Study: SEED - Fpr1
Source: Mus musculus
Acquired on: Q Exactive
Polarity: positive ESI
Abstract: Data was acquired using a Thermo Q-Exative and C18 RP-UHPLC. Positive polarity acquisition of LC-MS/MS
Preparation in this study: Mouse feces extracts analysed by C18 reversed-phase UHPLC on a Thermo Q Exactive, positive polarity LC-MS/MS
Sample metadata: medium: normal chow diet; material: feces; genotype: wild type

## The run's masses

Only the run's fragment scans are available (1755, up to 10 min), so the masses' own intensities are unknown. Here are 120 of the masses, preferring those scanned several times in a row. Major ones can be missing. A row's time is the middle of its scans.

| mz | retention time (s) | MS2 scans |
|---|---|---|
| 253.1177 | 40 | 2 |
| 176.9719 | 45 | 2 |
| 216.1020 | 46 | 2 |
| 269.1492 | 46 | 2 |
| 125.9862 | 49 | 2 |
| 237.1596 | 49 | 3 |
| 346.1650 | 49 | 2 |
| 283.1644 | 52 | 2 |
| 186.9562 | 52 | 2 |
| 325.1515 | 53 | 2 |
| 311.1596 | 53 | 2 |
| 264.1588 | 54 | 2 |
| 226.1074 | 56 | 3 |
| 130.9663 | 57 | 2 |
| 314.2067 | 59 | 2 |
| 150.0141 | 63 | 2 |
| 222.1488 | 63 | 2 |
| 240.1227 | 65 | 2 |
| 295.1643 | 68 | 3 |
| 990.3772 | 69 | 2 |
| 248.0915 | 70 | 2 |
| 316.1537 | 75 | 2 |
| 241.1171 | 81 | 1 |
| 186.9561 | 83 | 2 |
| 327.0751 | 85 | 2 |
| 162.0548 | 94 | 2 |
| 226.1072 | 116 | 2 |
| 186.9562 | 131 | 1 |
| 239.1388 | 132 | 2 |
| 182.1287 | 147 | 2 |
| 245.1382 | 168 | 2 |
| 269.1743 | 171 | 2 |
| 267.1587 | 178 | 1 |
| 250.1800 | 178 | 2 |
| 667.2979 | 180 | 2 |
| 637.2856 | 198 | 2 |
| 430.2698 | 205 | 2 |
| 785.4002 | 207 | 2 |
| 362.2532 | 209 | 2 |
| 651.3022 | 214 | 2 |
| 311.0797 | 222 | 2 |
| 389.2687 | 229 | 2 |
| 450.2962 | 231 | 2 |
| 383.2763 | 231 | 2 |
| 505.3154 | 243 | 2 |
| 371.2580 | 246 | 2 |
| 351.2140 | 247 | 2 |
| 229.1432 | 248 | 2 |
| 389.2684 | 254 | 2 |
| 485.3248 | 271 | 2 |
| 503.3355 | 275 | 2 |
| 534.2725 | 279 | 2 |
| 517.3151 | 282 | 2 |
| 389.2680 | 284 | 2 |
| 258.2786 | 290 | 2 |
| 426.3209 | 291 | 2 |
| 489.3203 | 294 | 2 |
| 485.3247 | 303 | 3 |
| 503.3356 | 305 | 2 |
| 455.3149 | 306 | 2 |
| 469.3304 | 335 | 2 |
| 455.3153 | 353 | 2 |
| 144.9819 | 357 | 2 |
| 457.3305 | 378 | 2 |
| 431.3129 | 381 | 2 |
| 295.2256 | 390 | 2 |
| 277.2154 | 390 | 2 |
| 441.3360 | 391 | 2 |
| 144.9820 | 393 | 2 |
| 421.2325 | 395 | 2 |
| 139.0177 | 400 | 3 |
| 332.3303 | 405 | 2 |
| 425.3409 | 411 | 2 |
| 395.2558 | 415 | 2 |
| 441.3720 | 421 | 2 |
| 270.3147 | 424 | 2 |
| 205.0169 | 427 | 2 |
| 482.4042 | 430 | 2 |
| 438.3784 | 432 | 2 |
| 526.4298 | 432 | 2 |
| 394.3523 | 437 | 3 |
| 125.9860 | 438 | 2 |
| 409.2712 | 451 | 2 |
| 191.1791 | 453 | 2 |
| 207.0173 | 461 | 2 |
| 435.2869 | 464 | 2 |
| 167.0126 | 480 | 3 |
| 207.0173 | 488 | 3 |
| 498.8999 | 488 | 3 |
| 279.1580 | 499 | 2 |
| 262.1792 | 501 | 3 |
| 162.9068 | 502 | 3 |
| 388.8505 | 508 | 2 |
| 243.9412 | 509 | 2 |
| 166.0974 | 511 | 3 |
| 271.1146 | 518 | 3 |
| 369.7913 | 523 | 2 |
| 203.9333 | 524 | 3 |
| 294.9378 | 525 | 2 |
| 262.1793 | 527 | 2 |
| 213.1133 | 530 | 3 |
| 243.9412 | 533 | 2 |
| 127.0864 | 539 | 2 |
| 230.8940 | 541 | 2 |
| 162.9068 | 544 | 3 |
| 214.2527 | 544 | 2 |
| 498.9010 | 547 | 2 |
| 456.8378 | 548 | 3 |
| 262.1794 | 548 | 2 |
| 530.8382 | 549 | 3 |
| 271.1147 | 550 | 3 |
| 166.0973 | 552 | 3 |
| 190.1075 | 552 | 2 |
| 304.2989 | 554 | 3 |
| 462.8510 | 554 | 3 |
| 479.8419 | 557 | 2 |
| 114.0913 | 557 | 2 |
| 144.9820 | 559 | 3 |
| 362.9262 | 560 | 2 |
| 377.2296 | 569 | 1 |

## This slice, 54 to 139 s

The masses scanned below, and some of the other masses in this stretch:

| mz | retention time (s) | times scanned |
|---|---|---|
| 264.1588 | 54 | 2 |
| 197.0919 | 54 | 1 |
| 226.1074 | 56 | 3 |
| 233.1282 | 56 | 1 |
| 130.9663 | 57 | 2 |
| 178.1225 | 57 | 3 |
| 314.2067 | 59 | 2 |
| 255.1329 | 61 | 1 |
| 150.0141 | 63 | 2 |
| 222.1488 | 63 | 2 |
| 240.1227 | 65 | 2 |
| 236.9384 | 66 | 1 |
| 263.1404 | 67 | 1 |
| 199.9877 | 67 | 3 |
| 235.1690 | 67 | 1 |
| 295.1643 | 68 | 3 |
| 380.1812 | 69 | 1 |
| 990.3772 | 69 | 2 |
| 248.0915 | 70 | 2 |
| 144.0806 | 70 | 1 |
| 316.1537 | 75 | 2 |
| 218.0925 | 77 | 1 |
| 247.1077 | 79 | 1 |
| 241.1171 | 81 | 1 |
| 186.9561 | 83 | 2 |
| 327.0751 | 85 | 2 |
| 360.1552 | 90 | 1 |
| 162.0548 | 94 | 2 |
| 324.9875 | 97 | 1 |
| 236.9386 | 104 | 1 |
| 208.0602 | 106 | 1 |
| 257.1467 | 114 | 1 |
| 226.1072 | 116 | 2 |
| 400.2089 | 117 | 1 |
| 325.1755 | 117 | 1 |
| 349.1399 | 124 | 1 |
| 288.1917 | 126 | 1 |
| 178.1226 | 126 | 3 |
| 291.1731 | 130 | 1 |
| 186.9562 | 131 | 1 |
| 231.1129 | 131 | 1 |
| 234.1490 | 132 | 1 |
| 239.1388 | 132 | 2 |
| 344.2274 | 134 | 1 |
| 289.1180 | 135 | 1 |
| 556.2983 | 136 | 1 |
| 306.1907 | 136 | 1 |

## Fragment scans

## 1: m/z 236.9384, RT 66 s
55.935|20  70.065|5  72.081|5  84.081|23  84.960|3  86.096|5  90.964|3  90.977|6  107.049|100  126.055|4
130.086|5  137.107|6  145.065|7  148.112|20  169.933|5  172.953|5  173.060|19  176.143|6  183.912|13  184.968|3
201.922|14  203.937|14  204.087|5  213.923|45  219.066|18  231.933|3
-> Reads as inorganic or metal-containing ion. A better scan would help confirm this. (p = 0.78)

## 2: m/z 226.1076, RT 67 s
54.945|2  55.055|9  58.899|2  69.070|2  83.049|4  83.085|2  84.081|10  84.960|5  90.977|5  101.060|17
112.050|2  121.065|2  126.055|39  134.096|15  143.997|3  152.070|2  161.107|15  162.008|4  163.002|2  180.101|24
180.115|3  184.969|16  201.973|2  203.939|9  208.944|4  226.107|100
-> C11H16NO4+; most likely C11H15NO4 as [M+H]+. No structure assigned. A better scan would help confirm this. (p = 0.89).
Annotated peaks:
226.107: precursor
180.101: C10H14NO2+ loss of CH2O2
152.070: C8H10NO2+ loss of C3H6O2
134.096: C9H12N+ loss of C2H4O4
126.055: C6H8NO2+
121.065: C8H9O+
101.060: C5H9O2+
84.081: C5H10N+
83.085: C6H11+
83.049: C5H7O+
69.070: C5H9+
55.055: C4H7+

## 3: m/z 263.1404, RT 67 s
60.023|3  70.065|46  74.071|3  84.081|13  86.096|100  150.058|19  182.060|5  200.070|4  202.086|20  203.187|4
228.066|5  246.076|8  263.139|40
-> Likely Leu-met, CSCCC(NC(=O)C(N)CC(C)C)C(=O)O or a close isomer (C11H22N2O3S, [M+H]+). (p = 0.70).
Annotated peaks:
263.139: precursor
150.058: C5H12NO2S+
86.096: C5H12N+
84.081: C5H10N+
70.065: C4H8N+
Candidates for C11H22N2O3S [M+H]+, with the chance of each:
Leu-met, CSCCC(NC(=O)C(N)CC(C)C)C(=O)O: 0.18
H-Ile-Met-OH, CCC(C)C(N)C(=O)NC(CCSC)C(=O)O: 0.10
other: 0.72

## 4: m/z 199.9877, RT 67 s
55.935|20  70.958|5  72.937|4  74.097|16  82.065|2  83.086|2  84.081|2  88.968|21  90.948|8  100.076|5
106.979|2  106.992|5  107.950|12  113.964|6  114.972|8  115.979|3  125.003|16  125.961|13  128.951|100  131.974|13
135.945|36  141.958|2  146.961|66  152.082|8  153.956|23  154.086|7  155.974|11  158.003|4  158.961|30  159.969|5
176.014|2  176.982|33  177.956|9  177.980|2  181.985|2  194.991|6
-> Reads as inorganic or metal-containing ion. (p = 0.80)

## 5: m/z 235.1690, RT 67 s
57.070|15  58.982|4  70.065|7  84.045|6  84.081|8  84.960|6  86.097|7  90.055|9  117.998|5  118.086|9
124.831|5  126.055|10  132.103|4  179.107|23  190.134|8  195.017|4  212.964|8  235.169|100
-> Losses from the precursor: C4H8 to 179.107. Low-mass fragments fit 86.097 C5H12N+, 84.081 C5H10N+, 70.065 C4H8N+, 57.070 C4H9+.

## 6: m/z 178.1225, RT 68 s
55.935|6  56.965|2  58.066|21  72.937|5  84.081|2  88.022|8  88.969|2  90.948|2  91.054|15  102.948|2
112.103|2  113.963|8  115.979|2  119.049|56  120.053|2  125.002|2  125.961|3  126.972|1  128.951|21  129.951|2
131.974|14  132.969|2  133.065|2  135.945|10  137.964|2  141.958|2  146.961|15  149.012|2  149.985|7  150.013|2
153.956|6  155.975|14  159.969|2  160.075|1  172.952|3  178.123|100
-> [M]+ of C11H16NO; a weak lead is trimethyl(phenacyl)azanium, C[N+](C)(C)CC(=O)c1ccccc1 or something close to it.

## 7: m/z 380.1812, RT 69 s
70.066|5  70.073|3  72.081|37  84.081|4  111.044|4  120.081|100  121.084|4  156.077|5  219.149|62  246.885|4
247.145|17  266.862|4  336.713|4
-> [M+H]+ of C18H25N3O6; a weak lead is Val-Phe-Asp, CC(C)C(N)C(=O)NC(Cc1ccccc1)C(=O)NC(CC(=O)O)C(=O)O or something close to it. (p = 0.62).
Annotated peaks:
247.145: C14H19N2O2+
219.149: C13H19N2O+
156.077: C6H10N3O2+
120.081: C8H10N+
111.044: C6H7O2+
84.081: C5H10N+
72.081: C4H10N+
70.066: C4H8N+

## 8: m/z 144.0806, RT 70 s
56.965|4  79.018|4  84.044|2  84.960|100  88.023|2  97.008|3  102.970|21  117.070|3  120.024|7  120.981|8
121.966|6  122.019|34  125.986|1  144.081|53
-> Ion formula probably C10H10N+. Some main peaks are unassigned, so the spectrum may be mixed.

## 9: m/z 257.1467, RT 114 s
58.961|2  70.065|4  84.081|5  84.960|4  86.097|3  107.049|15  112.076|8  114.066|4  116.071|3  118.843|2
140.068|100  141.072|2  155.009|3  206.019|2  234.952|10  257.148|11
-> Composition C10H22N2NaO4+; not identified further. A better scan would help confirm this. (p = 0.94).
Annotated peaks:
257.148: precursor
140.068: C5H11NNaO2+
112.076: C6H10NO+
107.049: C7H7O+
84.081: C5H10N+
70.065: C4H8N+

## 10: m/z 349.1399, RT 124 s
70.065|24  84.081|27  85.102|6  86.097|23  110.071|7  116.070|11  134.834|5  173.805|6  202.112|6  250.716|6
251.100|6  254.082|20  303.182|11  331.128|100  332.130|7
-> Losses from the precursor: H2O to 331.128. Ranked ion formulas (unconfirmed): C17H21N2O6+, score 0.69. If right, neutral C17H20N2O6, [M+H]+. If C17H21N2O6+: fragments: 331.128 C17H19N2O5+, 254.082 C15H12NO3+, 116.070 C5H10NO2+, 86.097 C5H12N+, 85.102 C6H13+, 84.081 C5H10N+, 70.065 C4H8N+.

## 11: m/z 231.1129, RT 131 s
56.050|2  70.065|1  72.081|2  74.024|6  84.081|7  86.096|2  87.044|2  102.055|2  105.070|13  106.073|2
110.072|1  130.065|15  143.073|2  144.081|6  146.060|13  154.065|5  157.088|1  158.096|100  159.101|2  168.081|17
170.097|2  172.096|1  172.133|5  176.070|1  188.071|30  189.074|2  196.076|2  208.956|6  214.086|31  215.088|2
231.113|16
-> Tetrahydroharman-3-carboxylic acid, C13H14N2O2, [M+H]+, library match (level 2). SMILES CC1NC(C(=O)O)Cc2c1[nH]c1ccccc21 Regioisomers cannot be ruled out by MS2.
Annotated peaks:
231.113: precursor
214.086: C13H12NO2+ loss of NH3
196.076: C13H10NO+ loss of H2O + NH3
188.071: C11H10NO2+ loss of C2H5N
170.097: C12H12N+ loss of CH3NO2
168.081: C12H10N+ loss of CH5NO2
158.096: C11H12N+ loss of C2H3NO2
154.065: C11H8N+ loss of C2H7NO2
146.060: C9H8NO+ loss of C4H7NO
144.081: C10H10N+ loss of C3H5NO2
130.065: C9H8N+ indolylmethyl (quinolinium)
102.055: C4H8NO2+
74.024: C2H4NO2+

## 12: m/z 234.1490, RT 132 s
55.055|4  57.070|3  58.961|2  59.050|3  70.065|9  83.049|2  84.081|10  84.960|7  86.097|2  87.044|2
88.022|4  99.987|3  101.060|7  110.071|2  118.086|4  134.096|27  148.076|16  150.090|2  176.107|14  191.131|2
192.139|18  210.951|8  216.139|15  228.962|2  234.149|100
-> Ion formula probably C14H20NO2+. (p = 0.76).
Annotated peaks:
234.149: precursor
216.139: C14H18NO+ loss of H2O
192.139: C12H18NO+ loss of C2H2O
176.107: C11H14NO+ loss of C3H6O
148.076: C9H10NO+ loss of C5H10O
134.096: C9H12N+
118.086: C5H12NO2+
101.060: C5H9O2+
87.044: C4H7O2+
86.097: C5H12N+
84.081: C5H10N+
83.049: C5H7O+
70.065: C4H8N+
59.050: C3H7O+
57.070: C4H9+
55.055: C4H7+

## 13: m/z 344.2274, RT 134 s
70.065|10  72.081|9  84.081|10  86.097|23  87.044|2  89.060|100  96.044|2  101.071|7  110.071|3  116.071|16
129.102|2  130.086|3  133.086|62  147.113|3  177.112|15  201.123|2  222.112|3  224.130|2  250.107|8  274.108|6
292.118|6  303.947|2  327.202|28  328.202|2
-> Composition C14H34NO8+; not identified further. (p = 1.00). Class: Organooxygen compounds.
Annotated peaks:
327.202: C14H31O8+ loss of NH3
177.112: C8H17O4+
133.086: C6H13O3+
89.060: C4H9O2+

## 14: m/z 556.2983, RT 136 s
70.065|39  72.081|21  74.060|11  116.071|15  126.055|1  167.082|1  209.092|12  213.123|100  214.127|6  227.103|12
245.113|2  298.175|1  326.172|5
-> C25H42N5O9+; most likely C25H41N5O9 as [M+H]+. No structure assigned. (p = 0.99). Class: Polypeptides.
Annotated peaks:
326.172: C15H24N3O5+
227.103: C10H15N2O4+
213.123: C10H17N2O3+
209.092: C10H13N2O3+
116.071: C5H10NO2+
74.060: C3H8NO+
72.081: C4H10N+
70.065: C4H8N+
Candidates for C25H41N5O9 [M+H]+, with the chance of each:
CC(=O)NC(C(=O)NC(C(=O)NC(C(=O)N1CCCC1C(=O)N1CCCC1C(=O)O)C(C)C)C(C)O)C(C)O (in silico): 0.20
other: 0.80

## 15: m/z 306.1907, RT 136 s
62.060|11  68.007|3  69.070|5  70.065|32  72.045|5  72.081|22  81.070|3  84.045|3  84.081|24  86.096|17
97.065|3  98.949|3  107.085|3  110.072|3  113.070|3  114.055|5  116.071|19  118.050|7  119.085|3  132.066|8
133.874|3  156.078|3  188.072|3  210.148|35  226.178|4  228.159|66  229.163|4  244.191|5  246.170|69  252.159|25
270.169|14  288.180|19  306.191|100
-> C14H28NO6+; most likely C14H27NO6 as [M+H]+. No structure assigned. (p = 0.86).
Annotated peaks:
306.191: precursor
288.180: C14H26NO5+ loss of H2O
270.169: C14H24NO4+ loss of 2 H2O
252.159: C14H22NO3+ loss of 3 H2O
246.170: C12H24NO4+ loss of C2H4O2
244.191: C13H26NO3+ loss of CH2O3
228.159: C12H22NO3+ loss of C2H6O3
210.148: C12H20NO2+
132.066: C5H10NO3+
119.085: C9H11+
118.050: C4H8NO3+
116.071: C5H10NO2+
114.055: C5H8NO2+
107.085: C8H11+
97.065: C6H9O+
86.096: C5H12N+
84.081: C5H10N+
72.081: C4H10N+
72.045: C3H6NO+
70.065: C4H8N+
69.070: C5H9+
62.060: C2H8NO+

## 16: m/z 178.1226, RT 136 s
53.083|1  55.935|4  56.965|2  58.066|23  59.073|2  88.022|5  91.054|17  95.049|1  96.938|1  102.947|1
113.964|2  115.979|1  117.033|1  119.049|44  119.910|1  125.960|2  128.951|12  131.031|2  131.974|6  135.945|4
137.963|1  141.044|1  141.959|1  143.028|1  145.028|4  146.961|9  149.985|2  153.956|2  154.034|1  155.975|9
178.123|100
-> Composition C11H16NO+; not identified further. (p = 1.00).
Annotated peaks:
178.123: precursor
119.049: C8H7O+ loss of C3H9N
91.054: C7H7+ loss of C4H9NO
58.066: C3H8N+
Candidates for C11H16NO [M]+, with the chance of each:
(2-formylphenyl)methyl-trimethylazanium, C[N+](C)(C)Cc1ccccc1C=O: 0.28
trimethyl(phenacyl)azanium, C[N+](C)(C)CC(=O)c1ccccc1: 0.17
(3-formylphenyl)methyl-trimethylazanium, C[N+](C)(C)Cc1cccc(C=O)c1: 0.11
(4-formylphenyl)methyl-trimethylazanium, C[N+](C)(C)Cc1ccc(C=O)cc1: 0.07
other: 0.37

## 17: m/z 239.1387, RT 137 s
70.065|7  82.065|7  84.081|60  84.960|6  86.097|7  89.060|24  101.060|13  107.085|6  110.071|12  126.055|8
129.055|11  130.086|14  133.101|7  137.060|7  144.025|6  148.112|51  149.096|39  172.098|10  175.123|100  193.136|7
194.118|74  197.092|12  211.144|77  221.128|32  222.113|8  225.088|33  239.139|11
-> Composition C12H19N2O3+; not identified further. (p = 0.98). Class: Carboxylic acids and derivatives.
Annotated peaks:
239.139: precursor
222.113: C12H16NO3+ loss of NH3
221.128: C12H17N2O2+ loss of H2O
211.144: C11H19N2O2+ loss of CO
197.092: C9H13N2O3+ loss of C3H6
194.118: C11H16NO2+ loss of CH3NO
175.123: C11H15N2+ loss of CH2O2 + H2O
149.096: C10H13O+ loss of C2H6N2O2
148.112: C10H14N+ loss of C2H5NO3
137.060: C8H9O2+
133.101: C10H13+
130.086: C6H12NO2+
129.055: C6H9O3+
126.055: C6H8NO2+
107.085: C8H11+
101.060: C5H9O2+
86.097: C5H12N+
84.081: C5H10N+
82.065: C5H8N+
70.065: C4H8N+

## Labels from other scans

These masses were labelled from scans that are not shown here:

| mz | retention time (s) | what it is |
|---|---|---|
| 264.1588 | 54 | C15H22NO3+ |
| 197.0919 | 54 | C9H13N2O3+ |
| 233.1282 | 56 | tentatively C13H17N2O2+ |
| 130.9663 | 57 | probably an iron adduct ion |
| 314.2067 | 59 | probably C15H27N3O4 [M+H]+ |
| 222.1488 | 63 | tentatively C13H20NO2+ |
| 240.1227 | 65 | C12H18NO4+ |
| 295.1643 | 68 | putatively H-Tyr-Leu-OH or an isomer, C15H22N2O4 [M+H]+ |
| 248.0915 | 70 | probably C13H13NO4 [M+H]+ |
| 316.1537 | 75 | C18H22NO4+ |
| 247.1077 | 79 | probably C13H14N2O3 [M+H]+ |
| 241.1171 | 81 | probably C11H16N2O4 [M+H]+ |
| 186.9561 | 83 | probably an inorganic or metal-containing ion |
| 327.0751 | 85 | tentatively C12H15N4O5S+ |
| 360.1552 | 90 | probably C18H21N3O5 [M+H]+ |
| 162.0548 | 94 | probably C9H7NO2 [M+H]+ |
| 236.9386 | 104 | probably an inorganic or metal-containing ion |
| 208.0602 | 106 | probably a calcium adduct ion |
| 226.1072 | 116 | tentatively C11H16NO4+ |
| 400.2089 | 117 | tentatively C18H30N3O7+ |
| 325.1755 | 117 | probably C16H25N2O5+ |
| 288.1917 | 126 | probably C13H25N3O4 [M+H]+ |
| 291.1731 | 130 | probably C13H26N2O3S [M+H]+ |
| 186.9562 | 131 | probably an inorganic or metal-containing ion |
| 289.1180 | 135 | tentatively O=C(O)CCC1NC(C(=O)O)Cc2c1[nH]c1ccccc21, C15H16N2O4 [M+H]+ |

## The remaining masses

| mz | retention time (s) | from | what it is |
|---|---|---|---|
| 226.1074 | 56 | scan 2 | probably C11H15NO4 [M+H]+ |
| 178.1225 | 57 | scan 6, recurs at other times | tentatively trimethyl(phenacyl)azanium or an isomer, C11H16NO [M]+ (perhaps background, or a peak's tail) |
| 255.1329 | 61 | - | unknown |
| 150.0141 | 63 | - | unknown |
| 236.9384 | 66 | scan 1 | probably an inorganic or metal-containing ion |
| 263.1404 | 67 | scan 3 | likely Leu-met or an isomer, C11H22N2O3S [M+H]+ |
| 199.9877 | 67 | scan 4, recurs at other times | probably an inorganic or metal-containing ion (perhaps background, or a peak's tail) |
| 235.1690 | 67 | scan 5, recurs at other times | unknown (perhaps background, or a peak's tail) |
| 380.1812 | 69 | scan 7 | tentatively Val-Phe-Asp or an isomer, C18H25N3O6 [M+H]+ |
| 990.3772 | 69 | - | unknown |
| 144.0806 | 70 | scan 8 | tentatively C10H10N+ (the spectrum may be mixed) |
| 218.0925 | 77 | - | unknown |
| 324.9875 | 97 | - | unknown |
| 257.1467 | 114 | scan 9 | probably C10H22N2NaO4+ |
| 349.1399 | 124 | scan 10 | unknown |
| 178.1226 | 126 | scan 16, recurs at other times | C11H16NO+ (perhaps background, or a peak's tail) |
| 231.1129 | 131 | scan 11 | putatively Tetrahydroharman-3-carboxylic acid, C13H14N2O2 [M+H]+ |
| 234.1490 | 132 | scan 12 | tentatively C14H20NO2+ |
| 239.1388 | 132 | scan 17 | C12H19N2O3+ |
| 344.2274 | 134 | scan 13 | C14H34NO8+ |
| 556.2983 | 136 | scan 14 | probably C25H41N5O9 [M+H]+ |
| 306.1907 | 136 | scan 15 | probably C14H27NO6 [M+H]+ |